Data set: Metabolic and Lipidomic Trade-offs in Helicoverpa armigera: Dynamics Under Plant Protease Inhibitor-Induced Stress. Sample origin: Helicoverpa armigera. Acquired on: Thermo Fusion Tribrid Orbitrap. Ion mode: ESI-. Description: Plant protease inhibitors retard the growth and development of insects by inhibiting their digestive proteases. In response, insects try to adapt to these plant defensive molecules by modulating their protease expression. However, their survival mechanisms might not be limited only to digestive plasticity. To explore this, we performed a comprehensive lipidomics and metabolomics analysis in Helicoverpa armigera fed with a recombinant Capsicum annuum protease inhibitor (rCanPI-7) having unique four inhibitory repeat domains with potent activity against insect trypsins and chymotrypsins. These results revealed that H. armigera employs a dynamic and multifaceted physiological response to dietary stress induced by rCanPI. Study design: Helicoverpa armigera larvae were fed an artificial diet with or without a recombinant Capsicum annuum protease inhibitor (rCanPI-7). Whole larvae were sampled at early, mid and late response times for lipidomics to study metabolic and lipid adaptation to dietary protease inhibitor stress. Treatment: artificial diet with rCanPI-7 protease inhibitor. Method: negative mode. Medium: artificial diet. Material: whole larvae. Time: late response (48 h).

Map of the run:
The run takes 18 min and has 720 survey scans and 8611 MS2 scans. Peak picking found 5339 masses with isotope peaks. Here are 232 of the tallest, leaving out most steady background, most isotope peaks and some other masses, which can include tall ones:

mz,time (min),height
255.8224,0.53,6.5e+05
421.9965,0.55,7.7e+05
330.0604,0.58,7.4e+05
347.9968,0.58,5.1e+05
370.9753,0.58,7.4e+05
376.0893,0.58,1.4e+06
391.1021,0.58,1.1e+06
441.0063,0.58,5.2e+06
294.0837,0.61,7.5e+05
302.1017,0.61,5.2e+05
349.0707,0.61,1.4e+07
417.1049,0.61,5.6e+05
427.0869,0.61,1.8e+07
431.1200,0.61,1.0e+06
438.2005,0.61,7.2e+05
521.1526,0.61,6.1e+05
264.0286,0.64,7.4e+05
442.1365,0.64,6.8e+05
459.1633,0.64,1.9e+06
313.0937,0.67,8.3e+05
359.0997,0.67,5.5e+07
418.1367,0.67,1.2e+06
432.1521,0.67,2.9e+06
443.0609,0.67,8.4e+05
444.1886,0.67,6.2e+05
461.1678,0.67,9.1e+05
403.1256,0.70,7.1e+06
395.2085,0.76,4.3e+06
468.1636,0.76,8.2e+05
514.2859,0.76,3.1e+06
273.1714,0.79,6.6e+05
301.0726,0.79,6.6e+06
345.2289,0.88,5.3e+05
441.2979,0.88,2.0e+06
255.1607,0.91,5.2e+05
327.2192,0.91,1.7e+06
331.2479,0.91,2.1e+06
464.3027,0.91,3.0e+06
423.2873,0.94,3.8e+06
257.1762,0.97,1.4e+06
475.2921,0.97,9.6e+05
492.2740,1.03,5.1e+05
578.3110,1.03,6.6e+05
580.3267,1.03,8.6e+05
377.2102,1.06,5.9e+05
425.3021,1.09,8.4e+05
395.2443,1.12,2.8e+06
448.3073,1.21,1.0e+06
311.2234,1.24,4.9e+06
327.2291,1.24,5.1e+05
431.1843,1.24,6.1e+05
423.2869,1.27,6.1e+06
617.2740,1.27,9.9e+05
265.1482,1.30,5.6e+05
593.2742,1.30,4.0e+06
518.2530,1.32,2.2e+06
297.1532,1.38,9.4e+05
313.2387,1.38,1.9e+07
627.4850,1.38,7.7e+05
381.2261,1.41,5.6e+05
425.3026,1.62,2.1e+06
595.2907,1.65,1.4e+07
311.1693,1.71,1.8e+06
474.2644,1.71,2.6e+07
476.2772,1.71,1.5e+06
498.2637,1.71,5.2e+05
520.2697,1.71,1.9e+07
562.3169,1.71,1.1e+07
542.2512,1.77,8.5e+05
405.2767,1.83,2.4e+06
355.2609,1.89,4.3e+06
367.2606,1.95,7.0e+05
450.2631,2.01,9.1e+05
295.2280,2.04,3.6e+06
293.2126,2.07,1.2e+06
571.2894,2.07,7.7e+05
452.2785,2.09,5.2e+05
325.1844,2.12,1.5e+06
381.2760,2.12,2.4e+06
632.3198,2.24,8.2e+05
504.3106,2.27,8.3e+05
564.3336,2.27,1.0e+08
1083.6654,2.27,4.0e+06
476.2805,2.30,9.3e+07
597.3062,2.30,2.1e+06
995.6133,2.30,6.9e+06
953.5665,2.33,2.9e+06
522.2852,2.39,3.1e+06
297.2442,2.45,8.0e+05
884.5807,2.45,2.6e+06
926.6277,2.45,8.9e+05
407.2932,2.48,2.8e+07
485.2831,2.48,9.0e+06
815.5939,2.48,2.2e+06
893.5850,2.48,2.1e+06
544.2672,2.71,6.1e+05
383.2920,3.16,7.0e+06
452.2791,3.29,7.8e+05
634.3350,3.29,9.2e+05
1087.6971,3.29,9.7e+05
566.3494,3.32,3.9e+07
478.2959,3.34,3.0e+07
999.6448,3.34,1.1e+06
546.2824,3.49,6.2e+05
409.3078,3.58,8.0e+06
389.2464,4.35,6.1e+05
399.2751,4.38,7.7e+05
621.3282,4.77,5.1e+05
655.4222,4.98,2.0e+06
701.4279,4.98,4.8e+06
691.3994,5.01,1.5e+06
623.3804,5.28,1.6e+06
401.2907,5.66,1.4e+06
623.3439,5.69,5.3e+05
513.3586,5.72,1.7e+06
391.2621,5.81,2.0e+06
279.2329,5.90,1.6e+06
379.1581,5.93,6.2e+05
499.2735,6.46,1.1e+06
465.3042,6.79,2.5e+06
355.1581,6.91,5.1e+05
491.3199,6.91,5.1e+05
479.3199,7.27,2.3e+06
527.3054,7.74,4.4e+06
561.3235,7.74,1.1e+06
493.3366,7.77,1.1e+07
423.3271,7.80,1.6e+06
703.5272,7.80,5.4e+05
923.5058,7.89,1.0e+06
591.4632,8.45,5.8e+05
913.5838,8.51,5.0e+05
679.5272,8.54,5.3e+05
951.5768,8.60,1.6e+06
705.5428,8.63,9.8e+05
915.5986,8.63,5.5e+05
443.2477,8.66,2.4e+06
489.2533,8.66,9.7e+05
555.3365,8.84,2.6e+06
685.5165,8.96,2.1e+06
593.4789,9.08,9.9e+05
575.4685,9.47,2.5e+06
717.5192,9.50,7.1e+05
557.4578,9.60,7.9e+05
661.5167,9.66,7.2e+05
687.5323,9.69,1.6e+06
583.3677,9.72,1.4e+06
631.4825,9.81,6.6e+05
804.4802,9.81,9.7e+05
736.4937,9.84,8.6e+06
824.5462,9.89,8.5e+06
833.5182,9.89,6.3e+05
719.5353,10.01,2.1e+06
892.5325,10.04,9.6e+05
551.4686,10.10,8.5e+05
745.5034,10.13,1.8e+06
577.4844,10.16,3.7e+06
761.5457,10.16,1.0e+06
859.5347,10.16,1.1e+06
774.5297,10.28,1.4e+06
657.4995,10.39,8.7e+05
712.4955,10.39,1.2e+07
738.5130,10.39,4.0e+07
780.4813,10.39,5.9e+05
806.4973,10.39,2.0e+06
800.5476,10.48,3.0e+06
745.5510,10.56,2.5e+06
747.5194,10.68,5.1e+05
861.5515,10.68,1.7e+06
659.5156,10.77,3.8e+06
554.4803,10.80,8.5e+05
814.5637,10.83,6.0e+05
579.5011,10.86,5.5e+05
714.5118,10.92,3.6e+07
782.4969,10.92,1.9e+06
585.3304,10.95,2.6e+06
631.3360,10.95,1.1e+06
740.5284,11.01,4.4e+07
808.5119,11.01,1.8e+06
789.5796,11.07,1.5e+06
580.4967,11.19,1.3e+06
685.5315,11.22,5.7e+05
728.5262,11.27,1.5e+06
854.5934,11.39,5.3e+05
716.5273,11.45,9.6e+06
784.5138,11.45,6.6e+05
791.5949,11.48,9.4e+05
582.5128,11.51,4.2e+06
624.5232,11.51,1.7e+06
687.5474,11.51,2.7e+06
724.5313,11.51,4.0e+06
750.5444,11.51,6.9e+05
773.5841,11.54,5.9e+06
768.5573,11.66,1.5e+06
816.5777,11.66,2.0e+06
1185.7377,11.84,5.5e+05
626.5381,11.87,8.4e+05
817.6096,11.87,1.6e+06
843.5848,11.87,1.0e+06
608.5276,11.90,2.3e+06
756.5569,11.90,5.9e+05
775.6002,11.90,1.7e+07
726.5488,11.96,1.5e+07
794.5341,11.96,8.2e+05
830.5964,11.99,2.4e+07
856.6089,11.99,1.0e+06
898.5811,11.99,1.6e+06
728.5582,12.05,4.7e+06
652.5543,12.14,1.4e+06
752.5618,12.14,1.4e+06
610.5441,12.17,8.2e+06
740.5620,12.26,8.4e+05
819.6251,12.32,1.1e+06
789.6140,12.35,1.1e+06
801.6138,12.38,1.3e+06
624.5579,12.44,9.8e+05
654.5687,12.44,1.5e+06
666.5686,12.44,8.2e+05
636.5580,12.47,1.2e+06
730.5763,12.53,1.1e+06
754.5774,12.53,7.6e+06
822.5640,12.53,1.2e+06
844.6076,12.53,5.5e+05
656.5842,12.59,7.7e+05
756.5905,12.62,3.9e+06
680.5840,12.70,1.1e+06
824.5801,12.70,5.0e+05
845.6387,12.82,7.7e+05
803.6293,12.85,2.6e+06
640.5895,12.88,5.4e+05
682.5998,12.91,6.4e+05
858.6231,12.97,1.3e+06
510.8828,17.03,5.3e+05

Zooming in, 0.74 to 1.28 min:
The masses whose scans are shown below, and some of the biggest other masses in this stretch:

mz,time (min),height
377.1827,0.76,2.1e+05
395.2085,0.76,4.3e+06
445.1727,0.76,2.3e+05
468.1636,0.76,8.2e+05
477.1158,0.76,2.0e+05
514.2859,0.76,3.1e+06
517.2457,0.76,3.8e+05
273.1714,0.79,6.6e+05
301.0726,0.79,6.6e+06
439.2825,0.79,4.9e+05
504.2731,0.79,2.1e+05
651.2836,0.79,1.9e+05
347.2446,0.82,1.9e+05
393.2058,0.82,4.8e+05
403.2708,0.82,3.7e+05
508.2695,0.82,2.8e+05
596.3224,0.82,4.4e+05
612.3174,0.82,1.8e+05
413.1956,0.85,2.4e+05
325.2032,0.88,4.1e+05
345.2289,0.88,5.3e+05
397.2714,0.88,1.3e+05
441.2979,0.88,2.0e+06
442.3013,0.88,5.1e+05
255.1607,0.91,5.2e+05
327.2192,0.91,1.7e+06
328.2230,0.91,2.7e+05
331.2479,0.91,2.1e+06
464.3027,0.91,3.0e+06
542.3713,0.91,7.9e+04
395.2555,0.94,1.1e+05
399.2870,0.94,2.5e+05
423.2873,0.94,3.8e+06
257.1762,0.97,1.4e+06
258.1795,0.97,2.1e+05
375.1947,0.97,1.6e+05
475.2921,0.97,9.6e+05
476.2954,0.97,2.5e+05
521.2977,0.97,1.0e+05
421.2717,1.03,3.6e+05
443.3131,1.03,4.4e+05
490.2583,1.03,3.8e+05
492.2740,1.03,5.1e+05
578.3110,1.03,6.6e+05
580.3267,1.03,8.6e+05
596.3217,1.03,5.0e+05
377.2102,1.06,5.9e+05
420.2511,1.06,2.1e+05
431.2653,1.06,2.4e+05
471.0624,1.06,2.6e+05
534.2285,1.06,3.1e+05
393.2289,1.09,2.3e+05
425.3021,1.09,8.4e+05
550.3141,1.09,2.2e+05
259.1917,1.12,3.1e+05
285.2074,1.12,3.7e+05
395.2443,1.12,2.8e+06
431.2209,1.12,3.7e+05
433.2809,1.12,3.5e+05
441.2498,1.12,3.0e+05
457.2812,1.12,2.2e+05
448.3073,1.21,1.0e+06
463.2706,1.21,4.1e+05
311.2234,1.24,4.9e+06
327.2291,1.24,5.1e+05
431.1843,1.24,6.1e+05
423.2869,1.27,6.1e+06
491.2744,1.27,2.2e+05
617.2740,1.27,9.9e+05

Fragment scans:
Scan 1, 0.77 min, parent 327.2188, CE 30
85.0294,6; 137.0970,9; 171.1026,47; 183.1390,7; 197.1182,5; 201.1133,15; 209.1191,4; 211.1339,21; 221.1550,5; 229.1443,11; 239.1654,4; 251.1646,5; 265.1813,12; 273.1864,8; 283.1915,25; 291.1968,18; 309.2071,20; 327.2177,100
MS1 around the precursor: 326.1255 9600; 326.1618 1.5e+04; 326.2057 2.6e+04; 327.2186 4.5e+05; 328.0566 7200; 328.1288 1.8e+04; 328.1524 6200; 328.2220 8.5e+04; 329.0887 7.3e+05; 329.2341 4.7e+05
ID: Composition C18H31O5-; not identified further. Estimated probability 1.00. Class: Fatty Acyls.
Peak formulas, by exact mass: 85.0294 = C4H5O2-; 137.0970 = C9H13O-; 171.1026 = C9H15O3-; 183.1390 = C11H19O2-; 197.1182 = C11H17O3-; 201.1133 = C10H17O4-; 209.1191 = C12H17O3-; 211.1339 = C12H19O3-; 221.1550 = C14H21O2-; 229.1443 = C12H21O4- (loss of C6H10O); 239.1654 = C14H23O3- (loss of C4H8O2); 251.1646 = C15H23O3- (loss of C3H8O2); 265.1813 = C16H25O3- (loss of C2H6O2); 273.1864 = C18H25O2- (loss of 3 H2O); 283.1915 = C16H27O4- (loss of C2H4O); 291.1968 = C18H27O3- (loss of 2 H2O); 309.2071 = C18H29O4- (loss of H2O); 327.2177 = C18H31O5- (precursor)

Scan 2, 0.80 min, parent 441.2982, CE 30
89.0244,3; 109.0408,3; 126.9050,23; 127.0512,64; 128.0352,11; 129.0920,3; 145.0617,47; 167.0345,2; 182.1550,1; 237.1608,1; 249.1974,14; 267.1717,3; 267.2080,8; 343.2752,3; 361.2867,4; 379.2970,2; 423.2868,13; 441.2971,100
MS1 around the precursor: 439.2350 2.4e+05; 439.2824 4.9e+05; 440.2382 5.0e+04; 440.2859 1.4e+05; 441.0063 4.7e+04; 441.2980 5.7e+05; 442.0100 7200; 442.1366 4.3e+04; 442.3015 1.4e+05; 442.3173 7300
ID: C23H41N2O6-; most likely C23H42N2O6 as [M-H]-. No structure assigned. Estimated probability 1.00. Class: Carboxylic acids and derivatives.
Peak formulas, by exact mass: 89.0244 = C3H5O3-; 109.0408 = C5H5N2O-; 127.0512 = C5H7N2O2-; 128.0352 = C5H6NO3-; 129.0920 = C7H13O2-; 145.0617 = C5H9N2O3-; 249.1974 = C15H25N2O-; 267.1717 = C14H23N2O3-; 267.2080 = C15H27N2O2-; 343.2752 = C22H35N2O-; 361.2867 = C22H37N2O2- (loss of CH4O4); 423.2868 = C23H39N2O5- (loss of H2O); 441.2971 = C23H41N2O6- (precursor)

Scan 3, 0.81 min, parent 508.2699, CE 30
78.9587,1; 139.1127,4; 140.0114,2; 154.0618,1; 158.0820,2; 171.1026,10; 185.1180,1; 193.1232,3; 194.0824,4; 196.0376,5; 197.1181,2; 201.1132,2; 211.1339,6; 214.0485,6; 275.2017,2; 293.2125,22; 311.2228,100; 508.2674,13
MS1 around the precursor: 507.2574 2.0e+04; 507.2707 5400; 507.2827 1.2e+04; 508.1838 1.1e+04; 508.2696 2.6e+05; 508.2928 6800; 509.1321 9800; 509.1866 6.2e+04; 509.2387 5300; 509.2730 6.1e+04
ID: A weak lead: LPE 18:2;O2, C23H44NO9P, [M-H]-. Estimated probability 0.65.
Peak formulas, by exact mass: 171.1026 = C9H15O3-; 196.0376 = C5H11NO5P-; 211.1339 = C12H19O3-; 214.0485 = C5H13NO6P-; 293.2125 = C18H29O3-; 311.2228 = C18H31O4-; 508.2674 = C23H43NO9P- (precursor)

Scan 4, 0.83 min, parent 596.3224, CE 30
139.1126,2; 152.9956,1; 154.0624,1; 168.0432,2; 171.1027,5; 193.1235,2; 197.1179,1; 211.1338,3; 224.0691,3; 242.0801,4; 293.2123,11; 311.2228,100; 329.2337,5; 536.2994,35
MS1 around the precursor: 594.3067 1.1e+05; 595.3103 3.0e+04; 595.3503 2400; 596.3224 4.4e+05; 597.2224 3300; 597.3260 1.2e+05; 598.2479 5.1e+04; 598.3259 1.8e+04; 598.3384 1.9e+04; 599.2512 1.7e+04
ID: A weak lead: LPC 18:2;O2, C26H50NO9P, [M+HCOO]-. Estimated probability 0.76.
Peak formulas, by exact mass: 171.1027 = C9H15O3-; 293.2123 = C18H29O3-; 311.2228 = C18H31O4-; 329.2337 = C18H33O5-; 536.2994 = C25H47NO9P- (loss of C2H4O2)

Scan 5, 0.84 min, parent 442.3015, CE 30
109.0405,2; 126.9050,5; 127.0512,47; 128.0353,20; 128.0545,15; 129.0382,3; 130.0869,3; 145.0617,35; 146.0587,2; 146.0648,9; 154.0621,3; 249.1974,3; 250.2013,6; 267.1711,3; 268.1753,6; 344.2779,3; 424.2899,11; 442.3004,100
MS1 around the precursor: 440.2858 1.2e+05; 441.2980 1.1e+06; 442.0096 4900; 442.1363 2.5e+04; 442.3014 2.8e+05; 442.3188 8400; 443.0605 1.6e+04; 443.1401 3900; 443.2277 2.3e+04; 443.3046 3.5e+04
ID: C23H41N2O6-; most likely C23H42N2O6 as [M-H]-. No structure assigned. Estimated probability 0.93. Class: Carboxylic acids and derivatives. What was isolated is the M+1 isotope of that ion.

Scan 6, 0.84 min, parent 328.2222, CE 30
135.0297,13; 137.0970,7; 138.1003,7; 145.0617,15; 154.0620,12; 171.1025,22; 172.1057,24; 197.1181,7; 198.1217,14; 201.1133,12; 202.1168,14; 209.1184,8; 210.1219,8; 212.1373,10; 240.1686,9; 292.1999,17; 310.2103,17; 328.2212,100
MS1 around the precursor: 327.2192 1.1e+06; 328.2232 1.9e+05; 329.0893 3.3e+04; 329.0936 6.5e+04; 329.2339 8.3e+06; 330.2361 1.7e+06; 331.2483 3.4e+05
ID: Composition C18H31O5-; not identified further. What was isolated is the M+1 isotope of that ion.

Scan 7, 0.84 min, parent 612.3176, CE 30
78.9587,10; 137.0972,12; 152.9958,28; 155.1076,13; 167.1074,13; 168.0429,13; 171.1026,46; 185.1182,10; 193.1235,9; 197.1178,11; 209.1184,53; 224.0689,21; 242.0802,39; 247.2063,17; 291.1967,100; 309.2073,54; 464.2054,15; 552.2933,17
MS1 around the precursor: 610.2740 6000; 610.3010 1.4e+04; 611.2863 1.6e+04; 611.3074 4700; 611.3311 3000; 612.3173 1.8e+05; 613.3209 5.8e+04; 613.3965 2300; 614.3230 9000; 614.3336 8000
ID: C27H51NO12P-; most likely C26H50NO10P as [M+HCOO]-. No structure assigned. Estimated probability 0.85. Class: Glycerophospholipids.
Peak formulas, by exact mass: 78.9587 = O3P-; 137.0972 = C9H13O-; 152.9958 = C3H6O5P-; 155.1076 = C9H15O2-; 167.1074 = C10H15O2-; 168.0429 = C4H11NO4P-; 171.1026 = C9H15O3-; 185.1182 = C10H17O3-; 193.1235 = C12H17O2-; 197.1178 = C11H17O3-; 209.1184 = C12H17O3-; 224.0689 = C7H15NO5P-; 242.0802 = C7H17NO6P-; 247.2063 = C17H27O-; 291.1967 = C18H27O3-; 309.2073 = C18H29O4-; 464.2054 = C20H35NO9P-; 552.2933 = C25H47NO10P- (loss of C2H4O2)

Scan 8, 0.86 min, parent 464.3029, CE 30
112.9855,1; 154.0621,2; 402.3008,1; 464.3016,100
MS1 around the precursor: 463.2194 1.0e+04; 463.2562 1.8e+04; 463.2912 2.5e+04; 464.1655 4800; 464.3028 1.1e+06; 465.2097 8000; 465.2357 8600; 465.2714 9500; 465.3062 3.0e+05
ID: Ion formula probably C26H42NO6-.

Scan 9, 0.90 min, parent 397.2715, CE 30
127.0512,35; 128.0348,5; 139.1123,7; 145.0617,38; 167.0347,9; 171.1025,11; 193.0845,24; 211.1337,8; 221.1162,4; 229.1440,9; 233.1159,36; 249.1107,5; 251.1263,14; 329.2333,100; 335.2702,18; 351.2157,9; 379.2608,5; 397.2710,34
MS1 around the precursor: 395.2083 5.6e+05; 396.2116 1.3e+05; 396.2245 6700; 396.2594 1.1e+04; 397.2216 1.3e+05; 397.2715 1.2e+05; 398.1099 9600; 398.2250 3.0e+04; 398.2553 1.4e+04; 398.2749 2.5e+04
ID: C21H37N2O5-; most likely C21H38N2O5 as [M-H]-. No structure assigned. Estimated probability 0.92. Class: Carboxylic acids and derivatives.
Peak formulas, by exact mass: 127.0512 = C5H7N2O2-; 128.0348 = C5H6NO3-; 139.1123 = C9H15O-; 145.0617 = C5H9N2O3-; 167.0347 = C8H7O4-; 171.1025 = C9H15O3-; 211.1337 = C12H19O3-; 229.1440 = C12H21O4-; 233.1159 = C9H17N2O5-; 329.2333 = C18H33O5- (loss of C3H4N2); 335.2702 = C20H35N2O2- (loss of CH2O3); 351.2157 = C20H31O5- (loss of CH6N2); 379.2608 = C21H35N2O4- (loss of H2O); 397.2710 = C21H37N2O5- (precursor)
Candidates for C21H38N2O5 [M-H]-, with the chance of each: CCCCCCCCC(=O)CCCCCCC(=O)NC(CCC(N)=O)C(=O)O (in silico) (0.04); CCCCCCCC(=O)CCCCCCCC(=O)NC(CCC(N)=O)C(=O)O (in silico) (0.03); CCCCCCC(=O)CCCCCCCCC(=O)NC(CCC(N)=O)C(=O)O (in silico) (0.03); CCCCCC(=O)CCCCCCCCCC(=O)NC(CCC(N)=O)C(=O)O (in silico) (0.03); none of these (0.87)

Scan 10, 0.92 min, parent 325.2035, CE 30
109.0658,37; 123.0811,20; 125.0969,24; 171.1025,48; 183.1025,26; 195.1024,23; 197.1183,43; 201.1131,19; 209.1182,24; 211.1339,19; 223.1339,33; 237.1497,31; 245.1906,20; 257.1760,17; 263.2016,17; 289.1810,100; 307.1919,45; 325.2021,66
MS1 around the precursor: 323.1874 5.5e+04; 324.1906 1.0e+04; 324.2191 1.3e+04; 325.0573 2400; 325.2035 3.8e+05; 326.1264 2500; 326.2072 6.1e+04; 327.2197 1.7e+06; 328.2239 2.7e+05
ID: Composition C18H29O5-; not identified further. Estimated probability 1.00.
Peak formulas, by exact mass: 109.0658 = C7H9O-; 123.0811 = C8H11O-; 125.0969 = C8H13O-; 171.1025 = C9H15O3-; 183.1025 = C10H15O3-; 195.1024 = C11H15O3-; 197.1183 = C11H17O3-; 201.1131 = C10H17O4-; 209.1182 = C12H17O3-; 211.1339 = C12H19O3-; 223.1339 = C13H19O3-; 237.1497 = C14H21O3- (loss of C4H8O2); 245.1906 = C17H25O- (loss of CH4O4); 257.1760 = C14H25O4- (loss of C4H4O); 263.2016 = C17H27O2- (loss of CH2O3); 289.1810 = C18H25O3- (loss of 2 H2O); 307.1919 = C18H27O4- (loss of H2O); 325.2021 = C18H29O5- (precursor)

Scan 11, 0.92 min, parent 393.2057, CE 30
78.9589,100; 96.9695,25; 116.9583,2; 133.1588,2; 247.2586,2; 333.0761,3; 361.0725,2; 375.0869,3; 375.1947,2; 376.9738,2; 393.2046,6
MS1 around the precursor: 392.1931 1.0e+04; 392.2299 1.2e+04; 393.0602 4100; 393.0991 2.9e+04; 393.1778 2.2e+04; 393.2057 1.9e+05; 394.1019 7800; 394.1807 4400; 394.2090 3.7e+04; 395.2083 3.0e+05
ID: C18H34O7P-; most likely C18H35O7P as [M-H]-. No structure assigned. Estimated probability 0.98.
Peak formulas, by exact mass: 78.9589 = O3P-; 96.9695 = H2O4P-; 393.2046 = C18H34O7P- (precursor)

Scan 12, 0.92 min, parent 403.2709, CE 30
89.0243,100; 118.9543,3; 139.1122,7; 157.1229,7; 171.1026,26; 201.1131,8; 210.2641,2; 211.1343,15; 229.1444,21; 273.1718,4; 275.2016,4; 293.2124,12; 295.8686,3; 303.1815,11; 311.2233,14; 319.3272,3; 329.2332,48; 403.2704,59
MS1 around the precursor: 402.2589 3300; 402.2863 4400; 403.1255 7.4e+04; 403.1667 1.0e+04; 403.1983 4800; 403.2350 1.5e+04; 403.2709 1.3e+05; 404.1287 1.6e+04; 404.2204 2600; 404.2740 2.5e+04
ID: Composition C21H39O7-; not identified further. Estimated probability 1.00. Class: Fatty Acyls.
Peak formulas, by exact mass: 89.0243 = C3H5O3-; 139.1122 = C9H15O-; 157.1229 = C9H17O2-; 171.1026 = C9H15O3-; 201.1131 = C10H17O4-; 211.1343 = C12H19O3-; 229.1444 = C12H21O4-; 273.1718 = C14H25O5-; 293.2124 = C18H29O3-; 303.1815 = C15H27O6-; 311.2233 = C18H31O4- (loss of C3H8O3); 329.2332 = C18H33O5- (loss of C3H6O2); 403.2704 = C21H39O7- (precursor)

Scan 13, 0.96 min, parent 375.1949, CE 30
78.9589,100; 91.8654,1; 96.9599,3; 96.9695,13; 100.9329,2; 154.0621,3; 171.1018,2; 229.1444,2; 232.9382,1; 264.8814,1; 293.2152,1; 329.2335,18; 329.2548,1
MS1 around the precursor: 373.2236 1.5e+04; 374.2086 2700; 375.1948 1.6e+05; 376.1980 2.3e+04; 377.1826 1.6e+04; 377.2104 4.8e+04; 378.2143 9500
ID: C18H32O6P-; most likely C18H33O6P as [M-H]-. No structure assigned. Estimated probability 0.97.
Peak formulas, by exact mass: 78.9589 = O3P-; 96.9695 = H2O4P-
Candidates for C18H33O6P [M-H]-, with the chance of each: 2-phosphonooxyoctadeca-9,12-dienoic acid, CCCCCC=CCC=CCCCCCCC(OP(=O)(O)O)C(=O)O (0.08); CCCCCC1OC1CC=CCCCCCCCC(=O)OP(=O)(O)O (in silico) (0.03); O=C(O)CCCCCCCC=CCC=CCCCCCOP(=O)(O)O (in silico) (0.03); none of these (0.86)

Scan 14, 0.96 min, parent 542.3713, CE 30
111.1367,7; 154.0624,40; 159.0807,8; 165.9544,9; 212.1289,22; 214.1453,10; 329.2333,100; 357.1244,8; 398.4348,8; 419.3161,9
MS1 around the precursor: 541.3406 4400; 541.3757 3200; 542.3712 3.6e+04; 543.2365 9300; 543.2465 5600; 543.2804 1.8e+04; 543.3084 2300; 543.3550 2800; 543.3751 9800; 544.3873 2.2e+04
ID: Unknown.

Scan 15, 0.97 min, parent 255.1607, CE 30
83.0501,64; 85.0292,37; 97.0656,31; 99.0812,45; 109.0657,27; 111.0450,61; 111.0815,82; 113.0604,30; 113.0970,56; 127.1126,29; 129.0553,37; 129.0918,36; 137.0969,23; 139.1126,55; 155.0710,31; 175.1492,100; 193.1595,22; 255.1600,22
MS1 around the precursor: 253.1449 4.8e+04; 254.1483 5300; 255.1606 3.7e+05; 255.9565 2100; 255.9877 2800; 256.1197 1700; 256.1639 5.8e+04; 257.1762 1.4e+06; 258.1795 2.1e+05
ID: C14H23O4-; most likely C14H24O4 as [M-H]-. No structure assigned. Estimated probability 0.98.
Peak formulas, by exact mass: 83.0501 = C5H7O-; 85.0292 = C4H5O2-; 97.0656 = C6H9O-; 99.0812 = C6H11O-; 109.0657 = C7H9O-; 111.0450 = C6H7O2-; 111.0815 = C7H11O-; 113.0604 = C6H9O2-; 113.0970 = C7H13O-; 127.1126 = C8H15O-; 129.0553 = C6H9O3-; 129.0918 = C7H13O2-; 137.0969 = C9H13O-; 139.1126 = C9H15O-; 155.0710 = C8H11O3-; 175.1492 = C13H19- (loss of CH4O4); 193.1595 = C13H21O- (loss of CH2O3); 255.1600 = C14H23O4- (precursor)

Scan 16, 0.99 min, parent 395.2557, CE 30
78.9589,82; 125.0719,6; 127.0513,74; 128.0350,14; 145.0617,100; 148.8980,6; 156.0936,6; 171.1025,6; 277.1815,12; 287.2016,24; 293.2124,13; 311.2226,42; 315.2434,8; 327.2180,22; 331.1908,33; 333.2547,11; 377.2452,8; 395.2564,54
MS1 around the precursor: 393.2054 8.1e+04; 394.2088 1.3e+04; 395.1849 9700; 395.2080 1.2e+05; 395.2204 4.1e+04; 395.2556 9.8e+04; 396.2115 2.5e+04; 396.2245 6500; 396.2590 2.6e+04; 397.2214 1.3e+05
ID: Ion formula probably C21H35N2O5-. Estimated probability 0.82. The spectrum may be mixed.
Peak formulas, by exact mass: 125.0719 = C6H9N2O-; 127.0513 = C5H7N2O2-; 128.0350 = C5H6NO3-; 145.0617 = C5H9N2O3-; 171.1025 = C9H15O3-; 277.1815 = C17H25O3-; 287.2016 = C19H27O2-; 293.2124 = C18H29O3-; 311.2226 = C18H31O4- (loss of C3H4N2O); 315.2434 = C20H31N2O- (loss of CH4O4); 327.2180 = C18H31O5- (loss of C3H4N2); 331.1908 = C20H27O4-; 333.2547 = C20H33N2O2- (loss of CH2O3); 377.2452 = C21H33N2O4- (loss of H2O); 395.2564 = C21H35N2O5- (precursor)

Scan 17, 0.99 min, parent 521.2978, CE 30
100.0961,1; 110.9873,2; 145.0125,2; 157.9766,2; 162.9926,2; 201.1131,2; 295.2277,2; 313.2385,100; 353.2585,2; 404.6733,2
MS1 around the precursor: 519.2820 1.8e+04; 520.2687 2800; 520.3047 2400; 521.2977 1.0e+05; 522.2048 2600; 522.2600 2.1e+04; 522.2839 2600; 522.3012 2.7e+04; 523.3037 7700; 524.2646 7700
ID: Composition C25H45O11-; not identified further. Estimated probability 0.97.
Peak formulas, by exact mass: 313.2385 = C18H33O4-

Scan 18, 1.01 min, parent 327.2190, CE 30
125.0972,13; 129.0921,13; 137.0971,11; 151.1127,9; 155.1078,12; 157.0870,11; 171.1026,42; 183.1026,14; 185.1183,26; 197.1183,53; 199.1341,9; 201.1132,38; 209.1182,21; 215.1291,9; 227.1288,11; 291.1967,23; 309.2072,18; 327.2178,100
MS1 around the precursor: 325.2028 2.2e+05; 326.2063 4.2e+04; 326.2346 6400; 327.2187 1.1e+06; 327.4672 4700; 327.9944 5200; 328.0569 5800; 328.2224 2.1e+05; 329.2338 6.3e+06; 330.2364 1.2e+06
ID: Composition C18H31O5-; not identified further. Estimated probability 1.00.
Peak formulas, by exact mass: 125.0972 = C8H13O-; 129.0921 = C7H13O2-; 137.0971 = C9H13O-; 151.1127 = C10H15O-; 155.1078 = C9H15O2-; 157.0870 = C8H13O3-; 171.1026 = C9H15O3-; 183.1026 = C10H15O3-; 185.1183 = C10H17O3-; 197.1183 = C11H17O3-; 199.1341 = C11H19O3-; 201.1132 = C10H17O4-; 209.1182 = C12H17O3-; 215.1291 = C11H19O4-; 227.1288 = C12H19O4-; 291.1967 = C18H27O3- (loss of 2 H2O); 309.2072 = C18H29O4- (loss of H2O); 327.2178 = C18H31O5- (precursor)

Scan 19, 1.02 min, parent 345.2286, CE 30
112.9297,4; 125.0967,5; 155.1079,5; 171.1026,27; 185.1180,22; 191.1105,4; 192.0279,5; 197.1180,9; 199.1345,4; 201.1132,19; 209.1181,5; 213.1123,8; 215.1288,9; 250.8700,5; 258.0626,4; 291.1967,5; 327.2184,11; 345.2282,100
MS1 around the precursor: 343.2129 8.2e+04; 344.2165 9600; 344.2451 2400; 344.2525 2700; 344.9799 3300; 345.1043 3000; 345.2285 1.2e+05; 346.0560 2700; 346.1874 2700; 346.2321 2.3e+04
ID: C18H33O6-; most likely C18H34O6 as [M-H]-. No structure assigned. Estimated probability 0.97. Class: Fatty Acyls.
Peak formulas, by exact mass: 125.0967 = C8H13O-; 155.1079 = C9H15O2-; 171.1026 = C9H15O3-; 185.1180 = C10H17O3-; 197.1180 = C11H17O3-; 199.1345 = C11H19O3-; 201.1132 = C10H17O4-; 213.1123 = C11H17O4-; 215.1288 = C11H19O4-; 291.1967 = C18H27O3- (loss of 3 H2O); 327.2184 = C18H31O5- (loss of H2O); 345.2282 = C18H33O6- (precursor)
Candidates for C18H34O6 [M-H]-, with the chance of each: CCCCCC(O)C(O)C1OC1C(O)CCCCCCCC(=O)O (0.11); none of these (0.89)

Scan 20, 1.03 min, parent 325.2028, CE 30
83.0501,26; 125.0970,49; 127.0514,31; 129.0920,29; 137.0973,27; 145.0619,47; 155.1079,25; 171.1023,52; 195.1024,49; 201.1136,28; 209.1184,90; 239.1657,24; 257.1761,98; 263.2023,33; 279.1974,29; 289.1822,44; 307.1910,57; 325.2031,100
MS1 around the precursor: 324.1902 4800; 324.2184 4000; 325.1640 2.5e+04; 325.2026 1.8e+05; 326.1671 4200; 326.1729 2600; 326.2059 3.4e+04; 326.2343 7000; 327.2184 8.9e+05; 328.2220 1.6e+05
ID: Composition C18H29O5-; not identified further. Estimated probability 1.00.
Peak formulas, by exact mass: 83.0501 = C5H7O-; 125.0970 = C8H13O-; 129.0920 = C7H13O2-; 137.0973 = C9H13O-; 155.1079 = C9H15O2-; 171.1023 = C9H15O3-; 195.1024 = C11H15O3-; 201.1136 = C10H17O4-; 209.1184 = C12H17O3-; 239.1657 = C14H23O3- (loss of C4H6O2); 257.1761 = C14H25O4- (loss of C4H4O); 263.2023 = C17H27O2- (loss of CH2O3); 279.1974 = C17H27O3- (loss of CH2O2); 289.1822 = C18H25O3- (loss of 2 H2O); 307.1910 = C18H27O4- (loss of H2O); 325.2031 = C18H29O5- (precursor)

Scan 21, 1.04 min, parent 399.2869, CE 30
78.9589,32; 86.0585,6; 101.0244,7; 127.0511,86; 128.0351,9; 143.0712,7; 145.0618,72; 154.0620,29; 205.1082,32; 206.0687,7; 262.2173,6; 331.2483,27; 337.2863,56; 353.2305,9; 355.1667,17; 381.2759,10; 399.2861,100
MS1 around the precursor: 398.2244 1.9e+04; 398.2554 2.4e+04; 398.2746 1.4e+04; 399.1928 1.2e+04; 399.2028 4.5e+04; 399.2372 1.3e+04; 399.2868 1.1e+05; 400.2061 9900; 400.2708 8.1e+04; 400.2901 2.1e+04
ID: C21H39N2O5-; most likely C21H40N2O5 as [M-H]-. No structure assigned. Estimated probability 0.97. Class: Carboxylic acids and derivatives.
Peak formulas, by exact mass: 101.0244 = C4H5O3-; 127.0511 = C5H7N2O2-; 128.0351 = C5H6NO3-; 143.0712 = C7H11O3-; 145.0618 = C5H9N2O3-; 205.1082 = C9H17O5-; 262.2173 = C17H28NO-; 331.2483 = C18H35O5- (loss of C3H4N2); 337.2863 = C20H37N2O2- (loss of CH2O3); 381.2759 = C21H37N2O4- (loss of H2O); 399.2861 = C21H39N2O5- (precursor)
Candidates for C21H40N2O5 [M-H]-, with the chance of each: NC(=O)CCC(NC(=O)CCCCCCCCCCCCCCCO)C(=O)O (in silico) (0.05); CCCCCCCCC(O)CCCCCCC(=O)NC(CCC(N)=O)C(=O)O (in silico) (0.04); CCCCCCC(O)CCCCCCCCC(=O)NC(CCC(N)=O)C(=O)O (in silico) (0.03); none of these (0.88)

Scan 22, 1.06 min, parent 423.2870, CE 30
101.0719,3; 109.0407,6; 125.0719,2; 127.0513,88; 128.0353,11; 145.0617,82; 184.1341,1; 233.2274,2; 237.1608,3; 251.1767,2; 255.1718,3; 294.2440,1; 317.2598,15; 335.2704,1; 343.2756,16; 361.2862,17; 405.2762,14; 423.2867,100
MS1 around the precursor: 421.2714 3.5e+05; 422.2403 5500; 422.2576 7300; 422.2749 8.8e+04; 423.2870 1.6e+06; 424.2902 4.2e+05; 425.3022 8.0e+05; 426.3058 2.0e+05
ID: This mass peaks at the same time as that of scan 2, and together they fit one molecule, C23H42N2O6, as [M-H]- there and [M-H-H2O]- here. So this ion is probably C23H39N2O5-.
Peak formulas, by exact mass: 109.0407 = C5H5N2O-; 127.0513 = C5H7N2O2-; 128.0353 = C5H6NO3-; 145.0617 = C5H9N2O3-; 317.2598 = C20H33N2O-; 343.2756 = C22H35N2O- (loss of CH4O4); 361.2862 = C22H37N2O2- (loss of CH2O3); 405.2762 = C23H37N2O4- (loss of H2O); 423.2867 = C23H39N2O5- (precursor)

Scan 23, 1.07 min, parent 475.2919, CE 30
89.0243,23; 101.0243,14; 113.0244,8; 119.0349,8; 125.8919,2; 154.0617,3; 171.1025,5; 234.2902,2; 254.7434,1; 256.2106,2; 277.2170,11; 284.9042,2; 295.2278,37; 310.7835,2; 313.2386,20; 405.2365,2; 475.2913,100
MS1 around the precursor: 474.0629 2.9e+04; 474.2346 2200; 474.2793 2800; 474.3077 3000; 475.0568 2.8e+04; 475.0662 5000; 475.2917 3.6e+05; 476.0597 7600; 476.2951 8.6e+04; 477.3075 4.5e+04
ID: C24H43O9-; most likely C24H44O9 as [M-H]-. No structure assigned. Estimated probability 0.99. Class: Fatty Acyls.
Peak formulas, by exact mass: 89.0243 = C3H5O3-; 101.0243 = C4H5O3-; 113.0244 = C5H5O3-; 119.0349 = C4H7O4-; 171.1025 = C9H15O3-; 277.2170 = C18H29O2-; 295.2278 = C18H31O3-; 313.2386 = C18H33O4-; 475.2913 = C24H43O9- (precursor)
Candidates for C24H44O9 [M-H]-, with the chance of each: CCCCCC=CCC(OC1OC(CO)C(O)C(O)C1O)C(O)CCCCCCCC(=O)O (in silico) (0.07); CCCCCC=CCC(O)C(CCCCCCCC(=O)O)OC1OC(CO)C(O)C(O)C1O (in silico) (0.03); none of these (0.90)

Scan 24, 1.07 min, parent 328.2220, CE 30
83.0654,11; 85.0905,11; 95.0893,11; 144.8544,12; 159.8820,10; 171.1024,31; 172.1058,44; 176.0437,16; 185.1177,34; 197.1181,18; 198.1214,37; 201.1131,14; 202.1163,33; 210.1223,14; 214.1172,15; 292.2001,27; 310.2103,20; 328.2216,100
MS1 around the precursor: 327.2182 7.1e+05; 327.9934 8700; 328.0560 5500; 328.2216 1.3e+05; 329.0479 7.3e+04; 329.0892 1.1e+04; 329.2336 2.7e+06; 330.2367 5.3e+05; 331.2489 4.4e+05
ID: Composition C18H31O5-; not identified further. What was isolated is the M+1 isotope of that ion.

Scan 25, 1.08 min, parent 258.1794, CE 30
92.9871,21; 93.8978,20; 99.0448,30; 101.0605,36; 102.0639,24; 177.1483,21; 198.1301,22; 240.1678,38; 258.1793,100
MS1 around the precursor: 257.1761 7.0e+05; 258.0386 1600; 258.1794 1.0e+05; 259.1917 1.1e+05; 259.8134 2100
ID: Ion formula probably C14H25O4-. What was isolated is the M+1 isotope of that ion.

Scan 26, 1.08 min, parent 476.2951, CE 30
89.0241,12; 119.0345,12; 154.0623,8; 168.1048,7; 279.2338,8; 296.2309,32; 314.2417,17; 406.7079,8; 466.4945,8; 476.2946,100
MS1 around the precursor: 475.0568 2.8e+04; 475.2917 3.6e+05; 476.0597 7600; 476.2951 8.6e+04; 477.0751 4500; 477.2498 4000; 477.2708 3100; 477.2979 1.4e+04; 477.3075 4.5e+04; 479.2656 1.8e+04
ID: Composition C24H43O9-; not identified further. What was isolated is the M+1 isotope of that ion.

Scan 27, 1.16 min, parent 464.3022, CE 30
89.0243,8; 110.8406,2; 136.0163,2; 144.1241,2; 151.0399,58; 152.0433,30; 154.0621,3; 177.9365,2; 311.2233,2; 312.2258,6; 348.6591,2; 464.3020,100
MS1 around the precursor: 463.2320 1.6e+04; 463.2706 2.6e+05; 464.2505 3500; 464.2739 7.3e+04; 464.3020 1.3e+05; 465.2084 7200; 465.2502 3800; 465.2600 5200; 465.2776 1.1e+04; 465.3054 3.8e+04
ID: [M-H]- of C26H43NO6; a weak lead is glycocholic acid, CC(CCC(=O)NCC(=O)O)C1CCC2C3C(O)CC4CC(O)CCC4(C)C3CC(O)C12C or something close to it. This scan alone may not settle the call. Estimated probability 0.61.
Peak formulas, by exact mass: 89.0243 = C3H5O3-; 151.0399 = C8H7O3-; 311.2233 = C18H31O4-; 464.3020 = C26H42NO6- (precursor)
Candidates for C26H43NO6 [M-H]-, with the chance of each: glycocholic acid, CC(CCC(=O)NCC(=O)O)C1CCC2C3C(O)CC4CC(O)CCC4(C)C3CC(O)C12C (0.10); glycohyocholic acid, CC(CCC(=O)NCC(=O)O)C1CCC2C3C(O)C(O)C4CC(O)CCC4(C)C3CCC12C (0.04); none of these (0.86)

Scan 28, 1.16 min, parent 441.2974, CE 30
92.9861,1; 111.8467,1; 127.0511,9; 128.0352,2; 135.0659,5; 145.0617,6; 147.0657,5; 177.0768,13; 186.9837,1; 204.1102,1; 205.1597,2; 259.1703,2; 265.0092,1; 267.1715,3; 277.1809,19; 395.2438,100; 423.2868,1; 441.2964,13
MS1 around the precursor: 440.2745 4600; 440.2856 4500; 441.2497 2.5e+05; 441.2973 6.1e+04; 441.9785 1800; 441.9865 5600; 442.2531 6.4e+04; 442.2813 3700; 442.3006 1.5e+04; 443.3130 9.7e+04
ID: C23H41N2O6-; most likely C23H42N2O6 as [M-H]-. No structure assigned. Estimated probability 0.93. Class: Carboxylic acids and derivatives. This scan alone may not settle the call. The spectrum may be mixed.
Peak formulas, by exact mass: 127.0511 = C5H7N2O2-; 135.0659 = C5H11O4-; 145.0617 = C5H9N2O3-; 147.0657 = C6H11O4-; 177.0768 = C7H13O5-; 277.1809 = C17H25O3-; 395.2438 = C22H35O6- (loss of CH6N2); 441.2964 = C23H41N2O6- (precursor)

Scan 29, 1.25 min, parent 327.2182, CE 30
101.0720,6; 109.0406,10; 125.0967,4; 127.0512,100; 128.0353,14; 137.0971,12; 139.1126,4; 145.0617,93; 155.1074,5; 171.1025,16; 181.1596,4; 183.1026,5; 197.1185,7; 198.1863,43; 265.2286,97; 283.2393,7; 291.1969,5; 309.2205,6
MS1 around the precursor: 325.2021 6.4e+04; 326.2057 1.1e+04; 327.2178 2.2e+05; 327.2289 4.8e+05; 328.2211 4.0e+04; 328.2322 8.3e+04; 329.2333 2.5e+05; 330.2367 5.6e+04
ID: This mass peaks at the same time as that of scan 19, and the two masses fit one molecule, C18H34O6, as [M-H]- there and [M-H-H2O]- here. So this ion is probably C18H31O5-.

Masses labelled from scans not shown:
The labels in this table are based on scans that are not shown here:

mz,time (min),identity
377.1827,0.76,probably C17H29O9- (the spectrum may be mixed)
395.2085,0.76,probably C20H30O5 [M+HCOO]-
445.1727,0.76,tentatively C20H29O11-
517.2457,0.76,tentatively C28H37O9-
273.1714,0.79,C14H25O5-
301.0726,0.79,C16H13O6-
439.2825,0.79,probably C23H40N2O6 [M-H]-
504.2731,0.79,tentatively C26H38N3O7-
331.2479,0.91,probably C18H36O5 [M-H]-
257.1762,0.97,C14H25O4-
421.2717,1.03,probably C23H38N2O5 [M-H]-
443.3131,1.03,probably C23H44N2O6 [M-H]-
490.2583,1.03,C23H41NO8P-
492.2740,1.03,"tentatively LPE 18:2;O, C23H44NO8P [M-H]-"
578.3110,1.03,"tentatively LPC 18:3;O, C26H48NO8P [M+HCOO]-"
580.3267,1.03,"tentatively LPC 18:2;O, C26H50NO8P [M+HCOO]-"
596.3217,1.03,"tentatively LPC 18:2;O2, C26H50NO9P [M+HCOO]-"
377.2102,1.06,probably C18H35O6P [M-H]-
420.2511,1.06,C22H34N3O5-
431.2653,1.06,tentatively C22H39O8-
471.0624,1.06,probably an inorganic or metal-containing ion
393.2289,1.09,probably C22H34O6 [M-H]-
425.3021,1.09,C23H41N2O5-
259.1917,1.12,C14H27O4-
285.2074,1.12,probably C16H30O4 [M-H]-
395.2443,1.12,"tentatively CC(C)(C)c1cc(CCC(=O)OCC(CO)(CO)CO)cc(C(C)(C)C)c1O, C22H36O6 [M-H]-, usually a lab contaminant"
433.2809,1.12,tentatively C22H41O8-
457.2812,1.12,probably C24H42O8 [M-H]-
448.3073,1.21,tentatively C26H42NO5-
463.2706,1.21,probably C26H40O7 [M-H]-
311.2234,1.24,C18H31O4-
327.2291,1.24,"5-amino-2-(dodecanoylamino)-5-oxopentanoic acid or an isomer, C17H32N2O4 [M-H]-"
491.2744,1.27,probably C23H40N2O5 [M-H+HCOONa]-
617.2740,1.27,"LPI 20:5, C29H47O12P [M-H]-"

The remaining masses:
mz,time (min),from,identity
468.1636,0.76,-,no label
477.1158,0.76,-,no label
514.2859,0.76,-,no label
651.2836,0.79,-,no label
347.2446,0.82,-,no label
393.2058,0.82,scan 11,probably C18H35O7P [M-H]-
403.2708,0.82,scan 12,C21H39O7-
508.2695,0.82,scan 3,"tentatively LPE 18:2;O2, C23H44NO9P [M-H]-"
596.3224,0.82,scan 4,"tentatively LPC 18:2;O2, C26H50NO9P [M+HCOO]-"
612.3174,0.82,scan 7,probably C26H50NO10P [M+HCOO]-
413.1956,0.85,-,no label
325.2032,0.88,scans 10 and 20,C18H29O5-
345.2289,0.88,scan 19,probably C18H34O6 [M-H]-
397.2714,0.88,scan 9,probably C21H38N2O5 [M-H]-
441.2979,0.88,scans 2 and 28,probably C23H42N2O6 [M-H]-
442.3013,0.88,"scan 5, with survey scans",probably an isotope peak of 441.2979
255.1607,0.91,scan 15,probably C14H24O4 [M-H]-
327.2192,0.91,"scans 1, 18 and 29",probably C18H32O5 [M-H]- (the spectrum may be mixed)
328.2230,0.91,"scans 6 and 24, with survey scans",probably an isotope peak of 327.2192
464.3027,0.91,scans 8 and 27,"tentatively glycocholic acid or an isomer, C26H43NO6 [M-H]-"
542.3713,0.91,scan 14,no label
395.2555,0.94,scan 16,tentatively C21H35N2O5- (the spectrum may be mixed)
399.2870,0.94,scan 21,probably C21H40N2O5 [M-H]-
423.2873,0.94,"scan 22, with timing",probably [M-H-H2O]- of the molecule that gives 441.2979 (C23H42N2O6)
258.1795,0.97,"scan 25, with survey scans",probably an isotope peak of 257.1762
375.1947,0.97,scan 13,probably C18H33O6P [M-H]-
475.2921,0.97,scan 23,probably C24H44O9 [M-H]-
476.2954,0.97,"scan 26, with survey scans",probably an isotope peak of 475.2921
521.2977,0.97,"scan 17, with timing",probably [M+HCOO]- of the molecule that gives 475.2921 (C24H44O9)
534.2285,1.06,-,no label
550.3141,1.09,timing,probably [M-H]- of the molecule that gives 596.3217 (tentatively LPC 18:2;O2)
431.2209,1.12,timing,"probably [M+Cl]- of the molecule that gives 395.2443 (C22H36O6), usually a lab contaminant"
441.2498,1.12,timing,"probably [M+HCOO]- of the molecule that gives 395.2443 (C22H36O6), usually a lab contaminant"
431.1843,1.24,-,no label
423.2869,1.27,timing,probably [M-H]- of the molecule that gives 491.2744 (C23H40N2O5)

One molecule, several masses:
- At 0.88 min, 2 masses probably come from one molecule, C23H42N2O6: 441.2979 [M-H]- and 423.2873 [M-H-H2O]-.
- At 0.97 min, 2 masses probably come from one molecule, C24H44O9: 475.2921 [M-H]- and 521.2977 [M+HCOO]-.
- At 1.03 min, 2 masses probably come from one molecule, tentatively LPC 18:2;O2 (C26H50NO9P): 596.3217 [M+HCOO]- and 550.3141 [M-H]-.
- At 1.12 min, 3 masses probably come from one molecule, tentatively CC(C)(C)c1cc(CCC(=O)OCC(CO)(CO)CO)cc(C(C)(C)C)c1O (C22H36O6), usually a lab contaminant: 395.2443 [M-H]-, 441.2498 [M+HCOO]- and 431.2209 [M+Cl]-.
- At 1.27 min, 2 masses probably come from one molecule, C23H40N2O5: 491.2744 [M-H+HCOONa]- and 423.2869 [M-H]-.